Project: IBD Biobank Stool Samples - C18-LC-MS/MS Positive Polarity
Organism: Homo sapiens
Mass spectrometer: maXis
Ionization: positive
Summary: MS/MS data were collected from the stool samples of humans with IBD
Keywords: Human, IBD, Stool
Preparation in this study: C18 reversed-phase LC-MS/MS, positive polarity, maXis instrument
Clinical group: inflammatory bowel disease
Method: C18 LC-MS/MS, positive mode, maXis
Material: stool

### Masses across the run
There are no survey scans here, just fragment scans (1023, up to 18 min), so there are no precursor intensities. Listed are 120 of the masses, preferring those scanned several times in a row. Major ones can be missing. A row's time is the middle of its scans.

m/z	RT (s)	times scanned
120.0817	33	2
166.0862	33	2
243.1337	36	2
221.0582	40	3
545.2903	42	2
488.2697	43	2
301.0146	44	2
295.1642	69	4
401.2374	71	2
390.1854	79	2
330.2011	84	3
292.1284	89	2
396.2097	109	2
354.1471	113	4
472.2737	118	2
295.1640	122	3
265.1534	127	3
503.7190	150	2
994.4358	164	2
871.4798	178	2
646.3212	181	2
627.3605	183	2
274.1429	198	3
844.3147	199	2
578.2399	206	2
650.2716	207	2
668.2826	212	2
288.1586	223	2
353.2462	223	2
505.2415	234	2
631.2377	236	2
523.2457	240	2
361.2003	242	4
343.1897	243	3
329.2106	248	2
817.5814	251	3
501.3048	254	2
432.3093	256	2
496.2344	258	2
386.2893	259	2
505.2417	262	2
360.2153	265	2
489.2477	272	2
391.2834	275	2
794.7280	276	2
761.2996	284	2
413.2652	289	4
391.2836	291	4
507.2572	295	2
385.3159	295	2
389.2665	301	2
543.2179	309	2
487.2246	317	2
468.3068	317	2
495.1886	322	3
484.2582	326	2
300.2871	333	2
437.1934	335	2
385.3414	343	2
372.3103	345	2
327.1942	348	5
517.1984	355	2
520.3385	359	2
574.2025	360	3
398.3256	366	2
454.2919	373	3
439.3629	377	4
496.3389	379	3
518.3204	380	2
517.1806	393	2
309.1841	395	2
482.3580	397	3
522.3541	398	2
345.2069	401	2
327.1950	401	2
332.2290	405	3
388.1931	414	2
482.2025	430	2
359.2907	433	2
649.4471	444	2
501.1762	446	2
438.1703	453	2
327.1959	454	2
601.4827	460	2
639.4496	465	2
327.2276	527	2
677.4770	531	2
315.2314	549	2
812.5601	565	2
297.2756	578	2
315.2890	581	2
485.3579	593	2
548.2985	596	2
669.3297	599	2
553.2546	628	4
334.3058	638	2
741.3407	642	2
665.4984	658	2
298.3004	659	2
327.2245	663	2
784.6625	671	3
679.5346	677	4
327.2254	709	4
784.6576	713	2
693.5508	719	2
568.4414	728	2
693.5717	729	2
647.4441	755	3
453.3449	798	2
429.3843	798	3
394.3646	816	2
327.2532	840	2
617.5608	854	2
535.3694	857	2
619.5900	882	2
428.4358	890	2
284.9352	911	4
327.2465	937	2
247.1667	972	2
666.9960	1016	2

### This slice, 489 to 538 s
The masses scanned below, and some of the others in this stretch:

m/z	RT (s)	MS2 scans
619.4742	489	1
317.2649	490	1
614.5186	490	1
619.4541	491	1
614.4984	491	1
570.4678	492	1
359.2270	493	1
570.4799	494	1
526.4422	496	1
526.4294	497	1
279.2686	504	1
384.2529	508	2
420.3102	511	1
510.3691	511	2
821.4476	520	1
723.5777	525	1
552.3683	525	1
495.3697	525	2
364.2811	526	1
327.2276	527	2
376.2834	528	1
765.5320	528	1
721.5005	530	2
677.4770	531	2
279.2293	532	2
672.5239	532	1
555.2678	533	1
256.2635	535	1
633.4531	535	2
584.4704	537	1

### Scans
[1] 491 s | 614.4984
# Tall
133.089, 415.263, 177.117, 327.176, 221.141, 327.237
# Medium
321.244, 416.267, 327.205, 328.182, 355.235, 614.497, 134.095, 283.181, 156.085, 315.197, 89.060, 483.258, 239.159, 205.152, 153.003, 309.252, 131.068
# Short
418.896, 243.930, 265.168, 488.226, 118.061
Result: Small ions: 134.095 C9H12N+, 89.060 C4H9O2+. No confident formula. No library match.

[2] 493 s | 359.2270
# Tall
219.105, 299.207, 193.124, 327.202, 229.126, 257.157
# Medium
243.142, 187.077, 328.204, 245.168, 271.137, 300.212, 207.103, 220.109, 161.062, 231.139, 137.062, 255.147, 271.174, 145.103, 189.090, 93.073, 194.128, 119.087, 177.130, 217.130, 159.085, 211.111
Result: Losses from the precursor: C2H4O2 to 299.207. No confident formula. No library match.

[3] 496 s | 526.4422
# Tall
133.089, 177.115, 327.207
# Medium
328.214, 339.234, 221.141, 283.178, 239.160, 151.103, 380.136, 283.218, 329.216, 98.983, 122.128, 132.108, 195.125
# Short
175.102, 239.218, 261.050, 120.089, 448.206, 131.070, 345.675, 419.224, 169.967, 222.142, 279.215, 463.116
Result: Small ions: 131.070 C6H11O3+. No confident formula. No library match.

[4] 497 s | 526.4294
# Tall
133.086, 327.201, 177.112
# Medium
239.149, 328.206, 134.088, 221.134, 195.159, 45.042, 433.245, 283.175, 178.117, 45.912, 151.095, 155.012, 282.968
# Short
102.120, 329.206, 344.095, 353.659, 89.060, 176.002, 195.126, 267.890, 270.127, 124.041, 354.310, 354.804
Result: Tentative composition C27H60NO8+.
Peak formulas, by exact mass: 151.095: C6H15O4+; 283.175: C12H27O7+; 327.201: C14H31O8+

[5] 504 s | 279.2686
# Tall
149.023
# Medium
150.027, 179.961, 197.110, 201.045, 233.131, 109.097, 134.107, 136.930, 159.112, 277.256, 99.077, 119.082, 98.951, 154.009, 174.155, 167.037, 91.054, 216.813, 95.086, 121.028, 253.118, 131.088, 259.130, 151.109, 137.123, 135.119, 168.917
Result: Small ions: 95.086 C7H11+. No confident formula. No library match.

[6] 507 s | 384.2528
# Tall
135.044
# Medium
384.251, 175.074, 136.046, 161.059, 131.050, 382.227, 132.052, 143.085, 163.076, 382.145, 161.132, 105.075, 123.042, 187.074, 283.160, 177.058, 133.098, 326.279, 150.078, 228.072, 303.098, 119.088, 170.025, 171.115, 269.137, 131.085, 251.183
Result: Ion formula C24H34NO3+; adduct and structure open.
Peak formulas, by exact mass: 123.042: C7H7O2+; 131.085: C10H11+; 135.044: C8H7O2+; 143.085: C11H11+; 161.059: C10H9O2+; 161.132: C12H17+; 171.115: C13H15+; 175.074: C11H11O2+; 187.074: C12H11O2+; 384.251: C24H34NO3+ precursor

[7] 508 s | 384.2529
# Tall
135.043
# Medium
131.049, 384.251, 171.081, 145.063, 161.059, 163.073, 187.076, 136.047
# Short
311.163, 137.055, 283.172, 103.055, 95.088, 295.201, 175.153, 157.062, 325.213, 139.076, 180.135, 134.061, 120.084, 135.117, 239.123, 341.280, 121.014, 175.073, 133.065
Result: Ion formula C24H34NO3+; adduct and structure open. Likely class: Benzodioxoles.
Peak formulas, by exact mass: 131.049: C9H7O+; 133.065: C9H9O+; 135.043: C8H7O2+; 135.117: C10H15+; 139.076: C8H11O2+; 145.063: C10H9O+; 161.059: C10H9O2+; 175.073: C11H11O2+; 187.076: C12H11O2+; 311.163: C20H23O3+; 325.213: C22H29O2+; 384.251: C24H34NO3+ precursor

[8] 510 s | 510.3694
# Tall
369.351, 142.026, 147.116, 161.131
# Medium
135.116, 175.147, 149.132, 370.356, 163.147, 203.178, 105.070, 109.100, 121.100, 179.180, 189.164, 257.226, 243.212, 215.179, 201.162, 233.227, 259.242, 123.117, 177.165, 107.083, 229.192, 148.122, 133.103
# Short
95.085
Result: [M+H]+ of C29H52NO4P; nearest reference CC(C)CCCC(C)C1CCC2C3CC=C4CC(OP(=O)(O)OCCN)CCC4(C)C3CCC12C, or a close isomer.
Peak formulas, by exact mass: 95.085: C7H11+; 105.070: C8H9+; 109.100: C8H13+; 121.100: C9H13+; 123.117: C9H15+; 135.116: C10H15+; 142.026: C2H9NO4P+; 147.116: C11H15+; 149.132: C11H17+; 161.131: C12H17+; 163.147: C12H19+; 175.147: C13H19+; 179.180: C13H23+; 189.164: C14H21+; 201.162: C15H21+; 203.178: C15H23+; 215.179: C16H23+; 229.192: C17H25+; 257.226: C19H29+; 259.242: C19H31+; 369.351: C27H45+

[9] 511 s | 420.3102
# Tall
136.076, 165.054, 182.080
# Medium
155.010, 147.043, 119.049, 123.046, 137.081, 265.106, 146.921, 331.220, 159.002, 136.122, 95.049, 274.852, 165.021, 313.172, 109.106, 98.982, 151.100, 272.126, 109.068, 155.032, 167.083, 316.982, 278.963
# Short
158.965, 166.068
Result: [M+H]+ of C25H41NO4; probably Tyr-C16:0, CCCCCCCCCCCCCCCC(=O)NC(Cc1ccc(O)cc1)C(=O)O or a near isomer. Likely class: Carboxylic acids and derivatives.
Peak formulas, by exact mass: 95.049: C6H7O+; 119.049: C8H7O+; 136.076: C8H10NO+; 147.043: C9H7O2+; 155.032: C7H7O4+; 165.054: C9H9O3+; 182.080: C9H12NO3+
Possible structures for C25H41NO4 [M+H]+ (probability): Tyr-C16:0, CCCCCCCCCCCCCCCC(=O)NC(Cc1ccc(O)cc1)C(=O)O (0.34); not listed (0.66)

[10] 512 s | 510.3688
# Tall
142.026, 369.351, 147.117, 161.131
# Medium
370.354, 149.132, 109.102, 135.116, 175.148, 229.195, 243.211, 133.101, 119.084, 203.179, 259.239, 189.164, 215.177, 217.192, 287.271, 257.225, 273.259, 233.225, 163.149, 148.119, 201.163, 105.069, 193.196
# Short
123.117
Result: Level 3: C29H52NO4P | [M+H]+ | CC(C)CCCC(C)C1CCC2C3CC=C4CC(OP(=O)(O)OCCN)CCC4(C)C3CCC12C or isomer.
Peak formulas, by exact mass: 105.069: C8H9+; 109.102: C8H13+; 119.084: C9H11+; 123.117: C9H15+; 133.101: C10H13+; 135.116: C10H15+; 142.026: C2H9NO4P+; 147.117: C11H15+; 149.132: C11H17+; 161.131: C12H17+; 175.148: C13H19+; 189.164: C14H21+; 201.163: C15H21+; 203.179: C15H23+; 215.177: C16H23+; 217.192: C16H25+; 229.195: C17H25+; 233.225: C17H29+; 243.211: C18H27+; 257.225: C19H29+; 259.239: C19H31+; 287.271: C21H35+; 369.351: C27H45+

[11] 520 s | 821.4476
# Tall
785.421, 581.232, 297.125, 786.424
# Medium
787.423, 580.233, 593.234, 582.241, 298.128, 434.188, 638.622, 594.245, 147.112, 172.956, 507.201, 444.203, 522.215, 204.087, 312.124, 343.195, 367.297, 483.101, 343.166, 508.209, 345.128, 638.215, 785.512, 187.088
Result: Losses from the precursor: 2 H2O to 785.421. Small ions: 147.112 C6H15N2O2+. No confident formula. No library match.

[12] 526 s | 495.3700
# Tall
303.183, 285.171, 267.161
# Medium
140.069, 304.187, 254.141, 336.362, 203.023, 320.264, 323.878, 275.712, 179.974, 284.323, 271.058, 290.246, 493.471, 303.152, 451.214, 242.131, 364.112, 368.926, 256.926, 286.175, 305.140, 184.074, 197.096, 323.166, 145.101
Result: Small ions: 145.101 C11H13+. No confident formula. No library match.

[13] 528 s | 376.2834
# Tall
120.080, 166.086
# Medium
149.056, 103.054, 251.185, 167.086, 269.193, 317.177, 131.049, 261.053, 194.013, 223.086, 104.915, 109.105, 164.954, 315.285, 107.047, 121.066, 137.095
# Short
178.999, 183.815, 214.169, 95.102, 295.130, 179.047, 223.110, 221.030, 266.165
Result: [M+H]+ of C23H37NO3; probably N-Tetradecanoylphenylalanine, CCCCCCCCCCCCCC(=O)NC(Cc1ccccc1)C(=O)O or a near isomer. Likely class: Carboxylic acids and derivatives.
Peak formulas, by exact mass: 103.054: C8H7+; 120.080: C8H10N+; 131.049: C9H7O+; 137.095: C9H13O+; 166.086: C9H12NO2+; 167.086: C13H11+
Possible structures for C23H37NO3 [M+H]+ (probability): N-Tetradecanoylphenylalanine, CCCCCCCCCCCCCC(=O)NC(Cc1ccccc1)C(=O)O (0.45); not listed (0.55)

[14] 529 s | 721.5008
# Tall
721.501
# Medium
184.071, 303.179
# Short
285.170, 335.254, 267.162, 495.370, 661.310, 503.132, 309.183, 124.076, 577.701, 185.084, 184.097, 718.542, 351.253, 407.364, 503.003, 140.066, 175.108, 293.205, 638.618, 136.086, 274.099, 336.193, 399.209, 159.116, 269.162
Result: Small ions: 159.116 C12H15+, 124.076 C7H10NO+. No confident formula. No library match.

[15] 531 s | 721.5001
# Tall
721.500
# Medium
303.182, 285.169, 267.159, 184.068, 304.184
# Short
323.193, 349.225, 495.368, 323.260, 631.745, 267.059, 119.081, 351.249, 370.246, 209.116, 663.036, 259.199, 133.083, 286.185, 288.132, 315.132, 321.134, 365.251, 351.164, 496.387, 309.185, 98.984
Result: Formula candidates: C40H69N2O9+ 0.10. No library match.

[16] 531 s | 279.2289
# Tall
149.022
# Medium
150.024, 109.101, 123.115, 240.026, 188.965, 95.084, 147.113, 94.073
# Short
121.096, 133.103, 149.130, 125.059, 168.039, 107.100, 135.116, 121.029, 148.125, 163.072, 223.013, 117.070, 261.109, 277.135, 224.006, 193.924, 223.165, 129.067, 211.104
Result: Tentative composition C18H31O2+. A better scan would help confirm this. Some main peaks are unassigned, so the spectrum may be mixed.

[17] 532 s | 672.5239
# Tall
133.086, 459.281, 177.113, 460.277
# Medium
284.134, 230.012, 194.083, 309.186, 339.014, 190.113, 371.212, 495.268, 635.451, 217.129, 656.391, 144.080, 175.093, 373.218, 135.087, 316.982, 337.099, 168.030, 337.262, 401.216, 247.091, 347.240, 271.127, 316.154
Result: Tentative composition C34H74NO11+.

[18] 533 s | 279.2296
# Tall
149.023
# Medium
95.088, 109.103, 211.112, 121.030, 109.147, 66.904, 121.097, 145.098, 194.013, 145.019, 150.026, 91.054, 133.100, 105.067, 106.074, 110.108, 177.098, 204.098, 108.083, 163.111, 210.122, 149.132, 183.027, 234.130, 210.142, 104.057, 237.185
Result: Tentative composition C18H31O2+. A better scan would help confirm this. Some main peaks are unassigned, so the spectrum may be mixed.

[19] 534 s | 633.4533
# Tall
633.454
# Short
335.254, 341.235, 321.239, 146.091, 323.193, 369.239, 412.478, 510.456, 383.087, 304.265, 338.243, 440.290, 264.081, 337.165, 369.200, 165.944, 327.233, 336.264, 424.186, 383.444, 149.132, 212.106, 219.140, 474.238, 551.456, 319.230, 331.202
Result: Tentative composition C32H66NaO10+. This ion alone may not settle the call.

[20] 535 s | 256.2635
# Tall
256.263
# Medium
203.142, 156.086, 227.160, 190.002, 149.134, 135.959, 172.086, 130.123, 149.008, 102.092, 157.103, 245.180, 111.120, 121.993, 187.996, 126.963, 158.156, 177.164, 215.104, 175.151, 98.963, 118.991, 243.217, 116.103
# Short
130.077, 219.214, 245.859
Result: Tentative composition C16H34NO+.

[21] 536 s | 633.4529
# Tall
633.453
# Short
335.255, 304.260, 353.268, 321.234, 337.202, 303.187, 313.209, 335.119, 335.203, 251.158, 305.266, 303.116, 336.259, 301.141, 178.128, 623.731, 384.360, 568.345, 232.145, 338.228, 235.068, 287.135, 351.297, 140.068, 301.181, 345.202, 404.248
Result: Tentative composition C32H66NaO10+. This ion alone may not settle the call.

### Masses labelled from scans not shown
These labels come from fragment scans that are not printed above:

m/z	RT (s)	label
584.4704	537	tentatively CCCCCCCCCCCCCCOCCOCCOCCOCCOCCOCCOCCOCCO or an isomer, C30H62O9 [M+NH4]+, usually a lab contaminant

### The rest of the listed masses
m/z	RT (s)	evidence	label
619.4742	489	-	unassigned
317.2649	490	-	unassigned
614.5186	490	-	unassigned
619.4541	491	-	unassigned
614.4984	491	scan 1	unassigned
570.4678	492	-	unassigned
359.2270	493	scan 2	unassigned
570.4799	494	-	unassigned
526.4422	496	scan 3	unassigned
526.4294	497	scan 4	tentatively C27H60NO8+
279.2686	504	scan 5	unassigned
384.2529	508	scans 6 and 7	C24H34NO3+
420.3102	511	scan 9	likely Tyr-C16:0 or an isomer, C25H41NO4 [M+H]+
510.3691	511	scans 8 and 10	tentatively CC(C)CCCC(C)C1CCC2C3CC=C4CC(OP(=O)(O)OCCN)CCC4(C)C3CCC12C or an isomer, C29H52NO4P [M+H]+
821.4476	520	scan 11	unassigned
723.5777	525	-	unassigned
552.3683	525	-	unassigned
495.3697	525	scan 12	unassigned
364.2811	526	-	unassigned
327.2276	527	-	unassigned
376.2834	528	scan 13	likely N-Tetradecanoylphenylalanine or an isomer, C23H37NO3 [M+H]+
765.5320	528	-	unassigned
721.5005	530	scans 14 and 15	unassigned
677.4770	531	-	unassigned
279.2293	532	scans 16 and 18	tentatively C18H31O2+ (the spectrum may be mixed)
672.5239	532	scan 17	tentatively C34H74NO11+
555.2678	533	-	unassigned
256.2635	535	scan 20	tentatively C16H34NO+
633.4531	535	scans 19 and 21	tentatively C32H66NaO10+